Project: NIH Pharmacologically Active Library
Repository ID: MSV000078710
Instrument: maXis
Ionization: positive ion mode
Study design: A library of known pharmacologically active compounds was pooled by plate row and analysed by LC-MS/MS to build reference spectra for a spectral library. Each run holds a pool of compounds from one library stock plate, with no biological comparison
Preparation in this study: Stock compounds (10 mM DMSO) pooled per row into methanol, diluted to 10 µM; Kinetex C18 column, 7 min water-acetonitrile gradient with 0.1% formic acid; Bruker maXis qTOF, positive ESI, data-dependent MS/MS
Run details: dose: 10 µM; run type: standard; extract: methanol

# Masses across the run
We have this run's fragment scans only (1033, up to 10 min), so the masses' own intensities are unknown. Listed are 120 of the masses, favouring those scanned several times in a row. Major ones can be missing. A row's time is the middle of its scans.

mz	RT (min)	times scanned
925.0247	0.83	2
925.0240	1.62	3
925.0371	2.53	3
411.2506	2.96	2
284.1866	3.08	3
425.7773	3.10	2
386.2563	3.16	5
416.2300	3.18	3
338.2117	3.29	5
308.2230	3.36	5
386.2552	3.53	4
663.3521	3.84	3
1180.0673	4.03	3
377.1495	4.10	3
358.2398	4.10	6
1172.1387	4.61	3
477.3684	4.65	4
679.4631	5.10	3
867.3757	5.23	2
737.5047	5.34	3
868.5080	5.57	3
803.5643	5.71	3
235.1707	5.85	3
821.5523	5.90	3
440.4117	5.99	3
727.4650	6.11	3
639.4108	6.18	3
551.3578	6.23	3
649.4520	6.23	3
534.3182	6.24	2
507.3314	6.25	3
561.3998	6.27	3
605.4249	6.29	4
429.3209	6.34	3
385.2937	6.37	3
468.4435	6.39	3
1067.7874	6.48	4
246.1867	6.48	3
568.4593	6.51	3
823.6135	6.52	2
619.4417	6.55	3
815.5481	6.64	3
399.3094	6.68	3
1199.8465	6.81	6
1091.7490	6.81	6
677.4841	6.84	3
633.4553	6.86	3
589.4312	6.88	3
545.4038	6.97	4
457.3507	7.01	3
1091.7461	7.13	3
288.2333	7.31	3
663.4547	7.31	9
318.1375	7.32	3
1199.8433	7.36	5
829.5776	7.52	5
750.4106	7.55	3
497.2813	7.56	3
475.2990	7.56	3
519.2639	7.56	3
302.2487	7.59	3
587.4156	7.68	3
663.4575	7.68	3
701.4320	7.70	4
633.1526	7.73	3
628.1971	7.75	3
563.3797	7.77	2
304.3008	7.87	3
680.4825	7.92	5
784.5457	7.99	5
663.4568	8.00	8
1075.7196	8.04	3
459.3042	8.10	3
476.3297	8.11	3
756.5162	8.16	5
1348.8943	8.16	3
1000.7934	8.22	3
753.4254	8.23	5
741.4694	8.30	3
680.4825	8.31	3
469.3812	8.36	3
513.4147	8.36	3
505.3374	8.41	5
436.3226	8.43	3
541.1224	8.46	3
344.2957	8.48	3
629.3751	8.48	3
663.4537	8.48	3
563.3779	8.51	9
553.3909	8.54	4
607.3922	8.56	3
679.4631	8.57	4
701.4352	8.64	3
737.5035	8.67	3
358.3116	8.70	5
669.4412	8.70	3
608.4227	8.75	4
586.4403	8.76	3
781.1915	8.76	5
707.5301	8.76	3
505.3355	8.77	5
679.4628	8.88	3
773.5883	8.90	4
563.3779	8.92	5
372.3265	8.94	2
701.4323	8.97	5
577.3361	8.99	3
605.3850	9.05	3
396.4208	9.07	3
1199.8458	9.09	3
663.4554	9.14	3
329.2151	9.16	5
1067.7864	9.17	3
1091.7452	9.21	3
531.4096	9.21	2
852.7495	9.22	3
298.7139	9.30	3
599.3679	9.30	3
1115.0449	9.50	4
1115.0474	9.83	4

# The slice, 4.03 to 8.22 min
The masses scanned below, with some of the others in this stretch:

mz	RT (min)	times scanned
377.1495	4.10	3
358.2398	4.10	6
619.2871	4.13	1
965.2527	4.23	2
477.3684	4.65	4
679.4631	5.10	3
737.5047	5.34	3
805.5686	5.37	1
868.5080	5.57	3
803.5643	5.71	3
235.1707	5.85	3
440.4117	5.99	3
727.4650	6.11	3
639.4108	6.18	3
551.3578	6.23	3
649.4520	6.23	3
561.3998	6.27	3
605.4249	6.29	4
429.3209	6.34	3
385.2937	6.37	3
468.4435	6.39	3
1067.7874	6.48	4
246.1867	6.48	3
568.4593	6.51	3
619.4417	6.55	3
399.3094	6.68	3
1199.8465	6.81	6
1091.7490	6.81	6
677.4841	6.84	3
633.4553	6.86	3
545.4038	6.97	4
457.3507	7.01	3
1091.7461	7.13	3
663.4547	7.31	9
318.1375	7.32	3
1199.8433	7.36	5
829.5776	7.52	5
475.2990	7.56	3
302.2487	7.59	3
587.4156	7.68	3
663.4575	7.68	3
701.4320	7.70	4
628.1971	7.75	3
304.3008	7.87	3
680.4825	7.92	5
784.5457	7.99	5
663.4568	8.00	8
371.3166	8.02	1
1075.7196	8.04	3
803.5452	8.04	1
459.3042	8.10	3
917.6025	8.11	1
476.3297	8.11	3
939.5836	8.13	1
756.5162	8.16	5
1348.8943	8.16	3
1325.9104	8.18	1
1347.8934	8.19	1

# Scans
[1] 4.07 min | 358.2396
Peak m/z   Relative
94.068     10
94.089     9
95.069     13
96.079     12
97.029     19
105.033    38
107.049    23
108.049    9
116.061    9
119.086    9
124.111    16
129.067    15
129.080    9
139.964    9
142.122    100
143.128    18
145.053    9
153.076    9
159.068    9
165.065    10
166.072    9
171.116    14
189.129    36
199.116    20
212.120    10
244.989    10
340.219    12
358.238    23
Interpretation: Tentatively oxybutynin, CCN(CC)CC#CCOC(=O)C(O)(c1ccccc1)C1CCCCC1 (C22H31NO3, [M+H]+). (p = 0.58). Class: Benzene and substituted derivatives.
Peak assignments:
  358.238 = precursor
  189.129 = C13H17O+ loss of C9H15NO2
  171.116 = C13H15+ loss of C9H17NO3
  142.122 = C8H16NO+
  124.111 = C8H14N+
  119.086 = C9H11+
  107.049 = C7H7O+
  105.033 = C7H5O+
  97.029 = C5H5O2+
  96.079 = C6H10N+
Ranked candidates:
  oxybutynin, CCN(CC)CC#CCOC(=O)C(O)(c1ccccc1)C1CCCCC1 as [M+H]+, p=0.58
  C[N+]12CCC(CC1)C(OC(=O)C(O)(c1ccccc1)C1CCCCC1)C2 as [M]+, p=0.13
  CN1C2CCC(OC(=O)C(O)(c3ccccc3)C3CCCCC3)C1CC2 as [M+H]+, p=0.09
  none of these, p=0.20

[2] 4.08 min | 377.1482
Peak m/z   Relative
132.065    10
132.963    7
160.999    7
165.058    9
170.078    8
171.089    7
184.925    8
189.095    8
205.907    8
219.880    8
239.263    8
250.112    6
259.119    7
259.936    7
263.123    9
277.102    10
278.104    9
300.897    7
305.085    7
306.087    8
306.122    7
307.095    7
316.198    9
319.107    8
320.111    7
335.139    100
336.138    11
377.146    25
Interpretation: Likely CCc1cc2c(=O)c(-c3nc4ccccc4n3C)c(C)oc2cc1OC(C)=O (C22H20N2O4, [M+H]+). (p = 0.83).
Peak assignments:
  377.146 = precursor
  335.139 = C20H19N2O3+ loss of C2H2O
  319.107 = C19H15N2O3+ loss of C3H6O
  307.095 = C19H15O4+ loss of C3H6N2
  171.089 = C11H11N2+
  132.065 = C5H10NO3+
Ranked candidates for C22H20N2O4 [M+H]+:
  CCc1cc2c(=O)c(-c3nc4ccccc4n3C)c(C)oc2cc1OC(C)=O, p=0.83
  none of these, p=0.17

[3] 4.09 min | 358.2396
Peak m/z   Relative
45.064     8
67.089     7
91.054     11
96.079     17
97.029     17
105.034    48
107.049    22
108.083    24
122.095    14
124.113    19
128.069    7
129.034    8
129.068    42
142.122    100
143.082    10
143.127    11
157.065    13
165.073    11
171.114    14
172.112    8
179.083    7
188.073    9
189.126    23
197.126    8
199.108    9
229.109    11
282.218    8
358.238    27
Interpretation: Tentatively oxybutynin, CCN(CC)CC#CCOC(=O)C(O)(c1ccccc1)C1CCCCC1 (C22H31NO3, [M+H]+). (p = 0.61). Class: Benzene and substituted derivatives.
Peak assignments:
  358.238 = precursor
  189.126 = C13H17O+ loss of C9H15NO2
  179.083 = C14H11+
  172.112 = C12H14N+ loss of C10H18O3
  157.065 = C11H9O+
  142.122 = C8H16NO+
  129.068 = C10H9+
  129.034 = C9H5O+
  128.069 = C6H10NO2+
  124.113 = C8H14N+
  122.095 = C8H12N+
  107.049 = C7H7O+
  105.034 = C7H5O+
  97.029 = C5H5O2+
  96.079 = C6H10N+
  91.054 = C7H7+
Ranked candidates:
  oxybutynin, CCN(CC)CC#CCOC(=O)C(O)(c1ccccc1)C1CCCCC1 as [M+H]+, p=0.61
  C[N+]12CCC(CC1)C(OC(=O)C(O)(c1ccccc1)C1CCCCC1)C2 as [M]+, p=0.07
  CN1C2CCC(OC(=O)C(O)(c3ccccc3)C3CCCCC3)C1CC2 as [M+H]+, p=0.04
  none of these, p=0.28

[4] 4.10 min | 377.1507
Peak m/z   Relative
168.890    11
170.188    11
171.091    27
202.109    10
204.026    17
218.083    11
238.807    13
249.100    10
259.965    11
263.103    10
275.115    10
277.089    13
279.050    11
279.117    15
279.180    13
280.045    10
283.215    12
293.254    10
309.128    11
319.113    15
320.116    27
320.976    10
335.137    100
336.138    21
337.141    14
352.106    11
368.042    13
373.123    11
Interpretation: Likely CCc1cc2c(=O)c(-c3nc4ccccc4n3C)c(C)oc2cc1OC(C)=O (C22H20N2O4, [M+H]+). (p = 0.83).
Peak assignments:
  335.137 = C20H19N2O3+ loss of C2H2O
  249.100 = C16H13N2O+ loss of C6H8O3
  204.026 = C10H6NO4+ loss of C12H15N
  171.091 = C11H11N2+
Ranked candidates for C22H20N2O4 [M+H]+:
  CCc1cc2c(=O)c(-c3nc4ccccc4n3C)c(C)oc2cc1OC(C)=O, p=0.83
  none of these, p=0.17

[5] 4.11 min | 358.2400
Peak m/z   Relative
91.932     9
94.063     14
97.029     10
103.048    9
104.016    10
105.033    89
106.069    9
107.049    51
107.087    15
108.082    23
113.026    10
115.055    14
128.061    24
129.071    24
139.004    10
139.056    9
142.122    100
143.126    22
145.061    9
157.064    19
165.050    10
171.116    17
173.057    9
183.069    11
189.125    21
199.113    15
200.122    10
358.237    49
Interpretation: Likely formula C22H31NO3 ([M+H]+, ion C22H32NO3+). (p = 0.96). Class: Benzene and substituted derivatives.
Peak assignments:
  358.237 = precursor
  199.113 = C14H15O+ loss of C8H17NO2
  189.125 = C13H17O+ loss of C9H15NO2
  173.057 = C11H9O2+ loss of C11H23NO
  171.116 = C13H15+ loss of C9H17NO3
  157.064 = C11H9O+
  142.122 = C8H16NO+
  115.055 = C9H7+
  108.082 = C7H10N+
  107.087 = C8H11+
  107.049 = C7H7O+
  105.033 = C7H5O+
  97.029 = C5H5O2+
  94.063 = C6H8N+
Ranked candidates for C22H31NO3 [M+H]+:
  oxybutynin, CCN(CC)CC#CCOC(=O)C(O)(c1ccccc1)C1CCCCC1, p=0.13
  none of these, p=0.87

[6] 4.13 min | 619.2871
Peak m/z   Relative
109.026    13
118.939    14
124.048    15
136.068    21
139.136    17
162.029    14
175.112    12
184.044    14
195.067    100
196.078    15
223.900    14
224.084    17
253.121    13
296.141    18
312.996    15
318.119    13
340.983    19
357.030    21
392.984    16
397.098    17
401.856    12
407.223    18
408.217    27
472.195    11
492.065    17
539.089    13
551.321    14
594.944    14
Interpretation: Best ion formula, uncertain: C36H44N4NaS2+. Another ion of the same compound would help confirm this. (p = 0.57)

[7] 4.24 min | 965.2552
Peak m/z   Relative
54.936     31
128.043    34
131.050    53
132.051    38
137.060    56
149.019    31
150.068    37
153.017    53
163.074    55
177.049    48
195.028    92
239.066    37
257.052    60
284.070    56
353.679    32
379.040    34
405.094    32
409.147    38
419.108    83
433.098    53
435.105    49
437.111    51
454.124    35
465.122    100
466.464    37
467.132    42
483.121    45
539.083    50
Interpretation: Best ion formula, uncertain: C43H49O25+. (p = 0.69).
Peak assignments:
  467.132 = C25H23O9+
  409.147 = C20H25O9+
  257.052 = C7H13O10+
  195.028 = C9H7O5+
  163.074 = C10H11O2+
  153.017 = C7H5O4+
  137.060 = C8H9O2+
  131.050 = C9H7O+
Ranked candidates for C43H48O25 [M+H]+:
  COc1cc(C=CC(=O)OC2C(OC3C(Oc4c(-c5ccc(O)c(O)c5)oc5cc(OC6OC(CO)C(O)C(O)C6O)cc(O)c5c4=O)OC(CO)C(O)C3O)OC(CO)C(O)C2O)ccc1O, p=0.14
  COc1cc(C=CC(=O)OCC2OC(OC3C(OC4C(Oc5c(-c6ccc(O)c(O)c6)oc6cc(O)cc(O)c6c5=O)OC(CO)C(O)C4O)OC(CO)C(O)C3O)C(O)C(O)C2O)ccc1O, p=0.12
  COc1cc(C=CC(=O)OC2C(OCC3OC(Oc4c(-c5ccc(O)c(O)c5)oc5cc(O)c(OC)c(O)c5c4=O)C(OC4OCC(O)(CO)C4O)C(O)C3O)OC(CO)C(O)C2O)ccc1O, p=0.08
  COc1cc(C=CC(=O)OC2C(O)C(CO)OC(OC3C(Oc4c(-c5ccc(O)c(O)c5)oc5cc(OC6OC(CO)C(O)C(O)C6O)cc(O)c5c4=O)OC(CO)C(O)C3O)C2O)ccc1O, p=0.07
  none of these, p=0.59

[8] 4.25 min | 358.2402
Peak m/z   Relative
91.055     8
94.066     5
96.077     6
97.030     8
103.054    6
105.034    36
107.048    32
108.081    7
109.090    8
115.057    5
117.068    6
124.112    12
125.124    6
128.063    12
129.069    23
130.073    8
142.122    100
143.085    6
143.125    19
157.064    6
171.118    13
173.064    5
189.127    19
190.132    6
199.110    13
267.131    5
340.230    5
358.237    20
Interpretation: Likely formula C22H31NO3 ([M+H]+, ion C22H32NO3+). (p = 0.97). Class: Benzene and substituted derivatives.
Peak assignments:
  358.237 = precursor
  340.230 = C22H30NO2+ loss of H2O
  199.110 = C14H15O+ loss of C8H17NO2
  189.127 = C13H17O+ loss of C9H15NO2
  171.118 = C13H15+ loss of C9H17NO3
  157.064 = C11H9O+
  143.085 = C11H11+
  142.122 = C8H16NO+
  129.069 = C10H9+
  124.112 = C8H14N+
  117.068 = C9H9+
  108.081 = C7H10N+
  107.048 = C7H7O+
  105.034 = C7H5O+
  103.054 = C8H7+
  97.030 = C5H5O2+
  94.066 = C6H8N+
  91.055 = C7H7+
Ranked candidates for C22H31NO3 [M+H]+:
  oxybutynin, CCN(CC)CC#CCOC(=O)C(O)(c1ccccc1)C1CCCCC1, p=0.13
  none of these, p=0.87

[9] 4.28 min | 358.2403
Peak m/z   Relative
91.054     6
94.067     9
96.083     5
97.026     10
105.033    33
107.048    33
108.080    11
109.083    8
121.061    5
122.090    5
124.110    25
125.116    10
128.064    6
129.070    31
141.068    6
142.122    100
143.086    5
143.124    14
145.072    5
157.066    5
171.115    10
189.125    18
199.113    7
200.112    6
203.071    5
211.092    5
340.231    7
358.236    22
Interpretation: Likely formula C22H31NO3 ([M+H]+, ion C22H32NO3+). (p = 0.96). Class: Benzene and substituted derivatives.
Peak assignments:
  358.236 = precursor
  203.071 = C12H11O3+ loss of C10H21N
  199.113 = C14H15O+ loss of C8H17NO2
  189.125 = C13H17O+ loss of C9H15NO2
  171.115 = C13H15+ loss of C9H17NO3
  157.066 = C11H9O+
  143.086 = C11H11+
  142.122 = C8H16NO+
  141.068 = C11H9+
  129.070 = C10H9+
  124.110 = C8H14N+
  108.080 = C7H10N+
  107.048 = C7H7O+
  105.033 = C7H5O+
  97.026 = C5H5O2+
  91.054 = C7H7+
Ranked candidates for C22H31NO3 [M+H]+:
  oxybutynin, CCN(CC)CC#CCOC(=O)C(O)(c1ccccc1)C1CCCCC1, p=0.13
  none of these, p=0.87

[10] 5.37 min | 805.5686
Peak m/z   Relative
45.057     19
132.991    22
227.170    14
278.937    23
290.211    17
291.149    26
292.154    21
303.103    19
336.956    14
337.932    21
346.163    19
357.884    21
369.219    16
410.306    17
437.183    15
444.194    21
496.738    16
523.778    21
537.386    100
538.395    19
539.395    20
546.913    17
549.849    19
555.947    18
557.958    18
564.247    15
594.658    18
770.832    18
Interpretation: Tentatively the lipid PS 36:2 (C42H78NO10P, [M+NH4]+). Much of the strong signal is not assigned to this ion.

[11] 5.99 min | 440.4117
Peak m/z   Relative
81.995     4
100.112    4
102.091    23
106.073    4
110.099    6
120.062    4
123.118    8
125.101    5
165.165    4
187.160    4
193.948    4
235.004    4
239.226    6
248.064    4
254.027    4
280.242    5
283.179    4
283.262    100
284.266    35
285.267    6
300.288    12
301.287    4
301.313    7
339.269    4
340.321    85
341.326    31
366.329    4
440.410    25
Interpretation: Likely formula C27H53NO3 ([M+H]+, ion C27H54NO3+). (p = 0.93).
Peak assignments:
  440.410 = precursor
  340.321 = C21H42NO2+ loss of C6H12O
  300.288 = C18H38NO2+ loss of C9H16O
  283.262 = C18H35O2+ loss of C9H19NO
  165.165 = C12H21+
  123.118 = C9H15+
  102.091 = C5H12NO+
  100.112 = C6H14N+
Ranked candidates for C27H53NO3 [M+H]+:
  CCCCCCCCCCCCCCCC(=O)OCCN1C(C)(C)CC(O)CC1(C)C (in silico), p=0.21
  none of these, p=0.79

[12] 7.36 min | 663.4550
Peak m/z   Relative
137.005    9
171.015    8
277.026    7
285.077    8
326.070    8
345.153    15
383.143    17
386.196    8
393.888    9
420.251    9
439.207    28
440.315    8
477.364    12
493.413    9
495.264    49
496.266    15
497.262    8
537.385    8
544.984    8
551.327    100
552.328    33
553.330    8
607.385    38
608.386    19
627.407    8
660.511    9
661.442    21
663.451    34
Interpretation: Composition C42H64O4P+; not identified further. (p = 0.98).
Peak assignments:
  663.451 = precursor
  607.385 = C38H56O4P+ loss of C4H8
  551.327 = C34H48O4P+ loss of C8H16
  495.264 = C30H40O4P+ loss of C12H24
  383.143 = C22H24O4P+
Ranked candidates for C42H63O4P [M+H]+:
  Tris(2,4-di-tert-butylphenyl)phosphate, CC(C)(C)c1ccc(OP(=O)(Oc2ccc(C(C)(C)C)cc2C(C)(C)C)Oc2ccc(C(C)(C)C)cc2C(C)(C)C)c(C(C)(C)C)c1, p=0.29
  none of these, p=0.71

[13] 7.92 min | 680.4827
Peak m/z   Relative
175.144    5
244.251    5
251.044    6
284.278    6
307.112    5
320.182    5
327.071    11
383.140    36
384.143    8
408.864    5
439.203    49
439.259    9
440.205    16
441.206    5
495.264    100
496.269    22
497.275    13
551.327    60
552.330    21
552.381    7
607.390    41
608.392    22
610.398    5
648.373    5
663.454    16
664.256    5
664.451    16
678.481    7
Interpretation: Composition C42H67NO4P+; not identified further. (p = 0.94).
Peak assignments:
  664.451 = C41H63NO4P+ loss of CH4
  663.454 = C42H64O4P+ loss of NH3
  608.392 = C37H55NO4P+ loss of C5H12
  607.390 = C38H56O4P+ loss of C4H11N
  551.327 = C34H48O4P+ loss of C8H19N
  497.275 = C30H42O4P+ loss of C12H25N
  495.264 = C30H40O4P+ loss of C12H27N
  439.203 = C26H32O4P+
  383.140 = C22H24O4P+
  307.112 = C23H15O+
  251.044 = C12H12O4P+

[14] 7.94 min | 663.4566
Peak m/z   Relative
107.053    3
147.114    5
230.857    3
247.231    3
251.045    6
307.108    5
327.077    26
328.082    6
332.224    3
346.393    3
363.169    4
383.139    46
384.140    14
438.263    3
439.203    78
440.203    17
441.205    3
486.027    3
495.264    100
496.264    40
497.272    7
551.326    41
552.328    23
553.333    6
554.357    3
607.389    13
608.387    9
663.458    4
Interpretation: Likely Tris(2,4-di-tert-butylphenyl)phosphate, CC(C)(C)c1ccc(OP(=O)(Oc2ccc(C(C)(C)C)cc2C(C)(C)C)Oc2ccc(C(C)(C)C)cc2C(C)(C)C)c(C(C)(C)C)c1 (C42H63O4P, [M+H]+). (p = 0.85). Class: Organic phosphoric acids and derivatives.
Peak assignments:
  663.458 = precursor
  607.389 = C38H56O4P+ loss of C4H8
  551.326 = C34H48O4P+ loss of C8H16
  495.264 = C30H40O4P+ loss of C12H24
  439.203 = C26H32O4P+
  383.139 = C22H24O4P+
  251.045 = C12H12O4P+
Ranked candidates for C42H63O4P [M+H]+:
  Tris(2,4-di-tert-butylphenyl)phosphate, CC(C)(C)c1ccc(OP(=O)(Oc2ccc(C(C)(C)C)cc2C(C)(C)C)Oc2ccc(C(C)(C)C)cc2C(C)(C)C)c(C(C)(C)C)c1, p=0.85
  none of these, p=0.15

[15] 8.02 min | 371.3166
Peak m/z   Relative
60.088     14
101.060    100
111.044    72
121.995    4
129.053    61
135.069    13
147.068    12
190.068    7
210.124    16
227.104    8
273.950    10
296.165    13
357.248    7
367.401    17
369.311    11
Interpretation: Best ion formula, uncertain: C22H43O4+. This scan alone may not settle the call. (p = 0.76).
Peak assignments:
  129.053 = C6H9O3+
  111.044 = C6H7O2+
  101.060 = C5H9O2+

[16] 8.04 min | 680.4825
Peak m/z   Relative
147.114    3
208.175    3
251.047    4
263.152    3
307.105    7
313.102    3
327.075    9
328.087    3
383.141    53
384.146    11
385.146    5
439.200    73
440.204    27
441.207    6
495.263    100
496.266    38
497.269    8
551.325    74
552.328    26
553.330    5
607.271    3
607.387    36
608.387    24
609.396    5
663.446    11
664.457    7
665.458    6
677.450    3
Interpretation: Appears at about the same time as scan 14, and the two masses fit one molecule, C42H63O4P, as [M+H]+ there and [M+NH4]+ here. The ion is then C42H67NO4P+.
Peak assignments:
  663.446 = C42H64O4P+ loss of NH3
  608.387 = C37H55NO4P+ loss of C5H12
  607.387 = C38H56O4P+ loss of C4H11N
  551.325 = C34H48O4P+ loss of C8H19N
  495.263 = C30H40O4P+ loss of C12H27N
  439.200 = C26H32O4P+
  383.141 = C22H24O4P+
  327.075 = C18H16O4P+
  307.105 = C16H20O4P+

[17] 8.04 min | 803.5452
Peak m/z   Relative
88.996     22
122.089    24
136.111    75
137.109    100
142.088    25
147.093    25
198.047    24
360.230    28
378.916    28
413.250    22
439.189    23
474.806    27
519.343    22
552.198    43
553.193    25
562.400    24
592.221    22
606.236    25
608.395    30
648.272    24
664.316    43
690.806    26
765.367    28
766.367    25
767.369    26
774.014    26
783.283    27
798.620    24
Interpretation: Best ion formula, uncertain: C48H76NaO8+. This scan alone may not settle the call. Much of the strong signal is not assigned to this ion.

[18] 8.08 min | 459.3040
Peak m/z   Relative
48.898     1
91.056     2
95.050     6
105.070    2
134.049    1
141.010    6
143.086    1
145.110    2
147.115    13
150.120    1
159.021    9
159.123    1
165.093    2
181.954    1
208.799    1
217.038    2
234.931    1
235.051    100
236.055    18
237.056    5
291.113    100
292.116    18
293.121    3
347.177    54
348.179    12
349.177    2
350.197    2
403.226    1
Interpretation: Likely formula C28H43O3P ([M+H]+, ion C28H44O3P+). (p = 0.89). Class: Benzene and substituted derivatives.
Peak assignments:
  347.177 = C20H28O3P+ loss of C8H16
  291.113 = C16H20O3P+ loss of C12H24
  147.115 = C11H15+
Ranked candidates for C28H43O3P [M+H]+:
  bis(2,4-ditert-butylphenyl) hydrogen phosphite, CC(C)(C)c1ccc(OP(O)Oc2ccc(C(C)(C)C)cc2C(C)(C)C)c(C(C)(C)C)c1, p=0.49
  bis(3,5-ditert-butylphenyl) hydrogen phosphite, CC(C)(C)c1cc(OP(O)Oc2cc(C(C)(C)C)cc(C(C)(C)C)c2)cc(C(C)(C)C)c1, p=0.03
  bis(3,4-ditert-butylphenyl) hydrogen phosphite, CC(C)(C)c1ccc(OP(O)Oc2ccc(C(C)(C)C)c(C(C)(C)C)c2)cc1C(C)(C)C, p=0.03
  none of these, p=0.45

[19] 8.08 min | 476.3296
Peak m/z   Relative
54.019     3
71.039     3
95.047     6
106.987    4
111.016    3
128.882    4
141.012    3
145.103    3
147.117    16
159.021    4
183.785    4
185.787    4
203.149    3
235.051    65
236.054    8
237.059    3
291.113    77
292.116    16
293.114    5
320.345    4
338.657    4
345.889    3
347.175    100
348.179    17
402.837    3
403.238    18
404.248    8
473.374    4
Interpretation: Elutes with scan 18, and the two masses fit one molecule, C28H43O3P, as [M+H]+ there and [M+NH4]+ here. So this ion is probably C28H47NO3P+.
Peak assignments:
  403.238 = C24H36O3P+ loss of C4H11N
  347.175 = C20H28O3P+ loss of C8H19N
  291.113 = C16H20O3P+ loss of C12H27N
  147.117 = C11H15+
Ranked candidates for C28H43O3P [M+NH4]+:
  bis(2,4-ditert-butylphenyl) hydrogen phosphite, CC(C)(C)c1ccc(OP(O)Oc2ccc(C(C)(C)C)cc2C(C)(C)C)c(C(C)(C)C)c1, p=0.41
  none of these, p=0.59

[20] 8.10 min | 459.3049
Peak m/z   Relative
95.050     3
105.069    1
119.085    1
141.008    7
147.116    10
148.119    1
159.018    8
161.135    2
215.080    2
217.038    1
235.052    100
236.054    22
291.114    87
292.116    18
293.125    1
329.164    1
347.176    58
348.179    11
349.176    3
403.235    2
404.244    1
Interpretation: Likely formula C28H43O3P ([M+H]+, ion C28H44O3P+). (p = 0.91). Class: Benzene and substituted derivatives.
Peak assignments:
  347.176 = C20H28O3P+ loss of C8H16
  291.114 = C16H20O3P+ loss of C12H24
  159.018 = C6H8O3P+
  147.116 = C11H15+
Ranked candidates for C28H43O3P [M+H]+:
  bis(2,4-ditert-butylphenyl) hydrogen phosphite, CC(C)(C)c1ccc(OP(O)Oc2ccc(C(C)(C)C)cc2C(C)(C)C)c(C(C)(C)C)c1, p=0.49
  bis(3,5-ditert-butylphenyl) hydrogen phosphite, CC(C)(C)c1cc(OP(O)Oc2cc(C(C)(C)C)cc(C(C)(C)C)c2)cc(C(C)(C)C)c1, p=0.03
  bis(3,4-ditert-butylphenyl) hydrogen phosphite, CC(C)(C)c1ccc(OP(O)Oc2ccc(C(C)(C)C)c(C(C)(C)C)c2)cc1C(C)(C)C, p=0.03
  none of these, p=0.45

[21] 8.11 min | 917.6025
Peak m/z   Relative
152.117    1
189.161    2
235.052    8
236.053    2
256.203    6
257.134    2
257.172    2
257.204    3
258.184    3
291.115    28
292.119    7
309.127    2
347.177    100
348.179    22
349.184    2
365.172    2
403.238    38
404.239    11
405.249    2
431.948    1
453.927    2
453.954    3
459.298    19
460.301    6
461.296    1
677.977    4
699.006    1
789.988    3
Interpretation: Best ion formula, uncertain: C56H87O6P2+. (p = 0.60)

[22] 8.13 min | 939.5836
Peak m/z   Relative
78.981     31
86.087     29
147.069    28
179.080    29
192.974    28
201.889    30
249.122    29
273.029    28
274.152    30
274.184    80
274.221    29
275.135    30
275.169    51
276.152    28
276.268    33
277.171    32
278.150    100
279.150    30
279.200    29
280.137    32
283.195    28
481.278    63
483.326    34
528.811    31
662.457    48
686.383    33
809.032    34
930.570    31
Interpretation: Elutes with scan 18, and together they fit one molecule, C28H43O3P, as [M+H]+ there and [2M+Na]+ here. That would make the ion C56H86NaO6P2+.

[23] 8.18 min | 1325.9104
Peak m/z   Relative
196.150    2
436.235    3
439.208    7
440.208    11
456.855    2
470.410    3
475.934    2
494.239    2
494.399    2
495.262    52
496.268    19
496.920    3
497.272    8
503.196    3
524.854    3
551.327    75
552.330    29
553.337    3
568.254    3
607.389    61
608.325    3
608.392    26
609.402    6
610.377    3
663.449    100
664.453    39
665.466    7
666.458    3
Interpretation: Best ion formula, uncertain: C84H127O8P2+. Another ion of the same compound would help confirm this. Much of the strong signal is not assigned to this ion.

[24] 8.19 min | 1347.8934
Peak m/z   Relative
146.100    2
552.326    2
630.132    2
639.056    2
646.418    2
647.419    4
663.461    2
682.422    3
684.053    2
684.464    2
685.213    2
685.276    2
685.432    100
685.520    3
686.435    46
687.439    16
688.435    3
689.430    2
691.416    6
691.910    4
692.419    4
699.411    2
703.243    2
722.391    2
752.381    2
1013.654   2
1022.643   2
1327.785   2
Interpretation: Composition C84H126NaO8P2+; not identified further. Another ion of the same compound would help confirm this. Much of the strong signal is not assigned to this ion.

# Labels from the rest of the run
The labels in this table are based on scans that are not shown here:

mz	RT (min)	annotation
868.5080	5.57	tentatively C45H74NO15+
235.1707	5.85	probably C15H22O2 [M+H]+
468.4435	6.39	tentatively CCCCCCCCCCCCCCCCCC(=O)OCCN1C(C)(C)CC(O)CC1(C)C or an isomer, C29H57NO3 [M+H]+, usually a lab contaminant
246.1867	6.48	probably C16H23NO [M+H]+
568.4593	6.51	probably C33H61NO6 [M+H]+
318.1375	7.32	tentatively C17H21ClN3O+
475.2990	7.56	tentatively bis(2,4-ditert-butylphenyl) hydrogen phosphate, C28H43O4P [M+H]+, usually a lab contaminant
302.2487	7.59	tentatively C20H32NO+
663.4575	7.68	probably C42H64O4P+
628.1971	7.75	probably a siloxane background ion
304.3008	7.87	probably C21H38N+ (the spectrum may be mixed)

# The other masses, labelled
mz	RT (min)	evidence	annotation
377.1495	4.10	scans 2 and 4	likely CCc1cc2c(=O)c(-c3nc4ccccc4n3C)c(C)oc2cc1OC(C)=O, C22H20N2O4 [M+H]+
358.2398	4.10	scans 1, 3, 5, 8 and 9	tentatively oxybutynin, C22H31NO3 [M+H]+
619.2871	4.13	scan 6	tentatively C36H44N4NaS2+
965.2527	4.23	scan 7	tentatively C43H49O25+
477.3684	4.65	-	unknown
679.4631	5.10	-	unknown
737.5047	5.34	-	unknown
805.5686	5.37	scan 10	tentatively PS 36:2, C42H78NO10P [M+NH4]+ (the spectrum may be mixed)
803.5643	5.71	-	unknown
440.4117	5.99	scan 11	probably C27H53NO3 [M+H]+
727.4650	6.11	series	probably an ethoxylated polymer, one of a series with steps of C2H4O
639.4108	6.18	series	probably an ethoxylated polymer, one of a series with steps of C2H4O
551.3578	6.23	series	probably an ethoxylated polymer, one of a series with steps of C2H4O
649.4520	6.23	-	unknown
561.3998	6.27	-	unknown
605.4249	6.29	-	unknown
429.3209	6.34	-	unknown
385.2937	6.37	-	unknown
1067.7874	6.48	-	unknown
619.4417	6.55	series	probably an ethoxylated polymer, one of a series with steps of C2H4O
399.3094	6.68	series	probably an ethoxylated polymer, one of a series with steps of C2H4O
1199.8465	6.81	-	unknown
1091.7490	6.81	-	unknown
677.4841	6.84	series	probably an ethoxylated polymer, one of a series with steps of C2H4O
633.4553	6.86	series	probably an ethoxylated polymer, one of a series with steps of C2H4O
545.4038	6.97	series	probably an ethoxylated polymer, one of a series with steps of C2H4O
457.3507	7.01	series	probably an ethoxylated polymer, one of a series with steps of C2H4O
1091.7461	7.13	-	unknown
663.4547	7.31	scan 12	C42H64O4P+
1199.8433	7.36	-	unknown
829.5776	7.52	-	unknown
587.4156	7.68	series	probably an ethoxylated polymer, one of a series with steps of C2H4O
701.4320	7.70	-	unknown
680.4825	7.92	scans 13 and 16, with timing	probably [M+NH4]+ of the molecule that gives 663.4568 (likely Tris(2,4-di-tert-butylphenyl)phosphate), usually a lab contaminant
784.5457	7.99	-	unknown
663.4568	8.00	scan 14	likely Tris(2,4-di-tert-butylphenyl)phosphate, C42H63O4P [M+H]+, usually a lab contaminant
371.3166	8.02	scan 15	tentatively C22H43O4+
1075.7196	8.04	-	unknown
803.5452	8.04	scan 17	tentatively C48H76NaO8+ (the spectrum may be mixed)
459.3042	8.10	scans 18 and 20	probably C28H43O3P [M+H]+
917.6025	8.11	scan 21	tentatively C56H87O6P2+
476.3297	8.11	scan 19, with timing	probably [M+NH4]+ of the molecule that gives 459.3042 (C28H43O3P)
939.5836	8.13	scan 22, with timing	probably [2M+Na]+ of the molecule that gives 459.3042 (C28H43O3P)
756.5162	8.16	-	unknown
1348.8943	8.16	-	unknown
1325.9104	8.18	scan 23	tentatively C84H127O8P2+ (the spectrum may be mixed)
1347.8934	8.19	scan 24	probably C84H126NaO8P2+ (the spectrum may be mixed)

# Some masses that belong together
- At 8.00 min, 2 masses probably come from one molecule, likely Tris(2,4-di-tert-butylphenyl)phosphate (C42H63O4P), usually a lab contaminant: 663.4568 [M+H]+ and 680.4825 [M+NH4]+.
- At 8.10 min, 3 masses probably come from one molecule, C28H43O3P: 459.3042 [M+H]+, 476.3297 [M+NH4]+ and 939.5836 [2M+Na]+.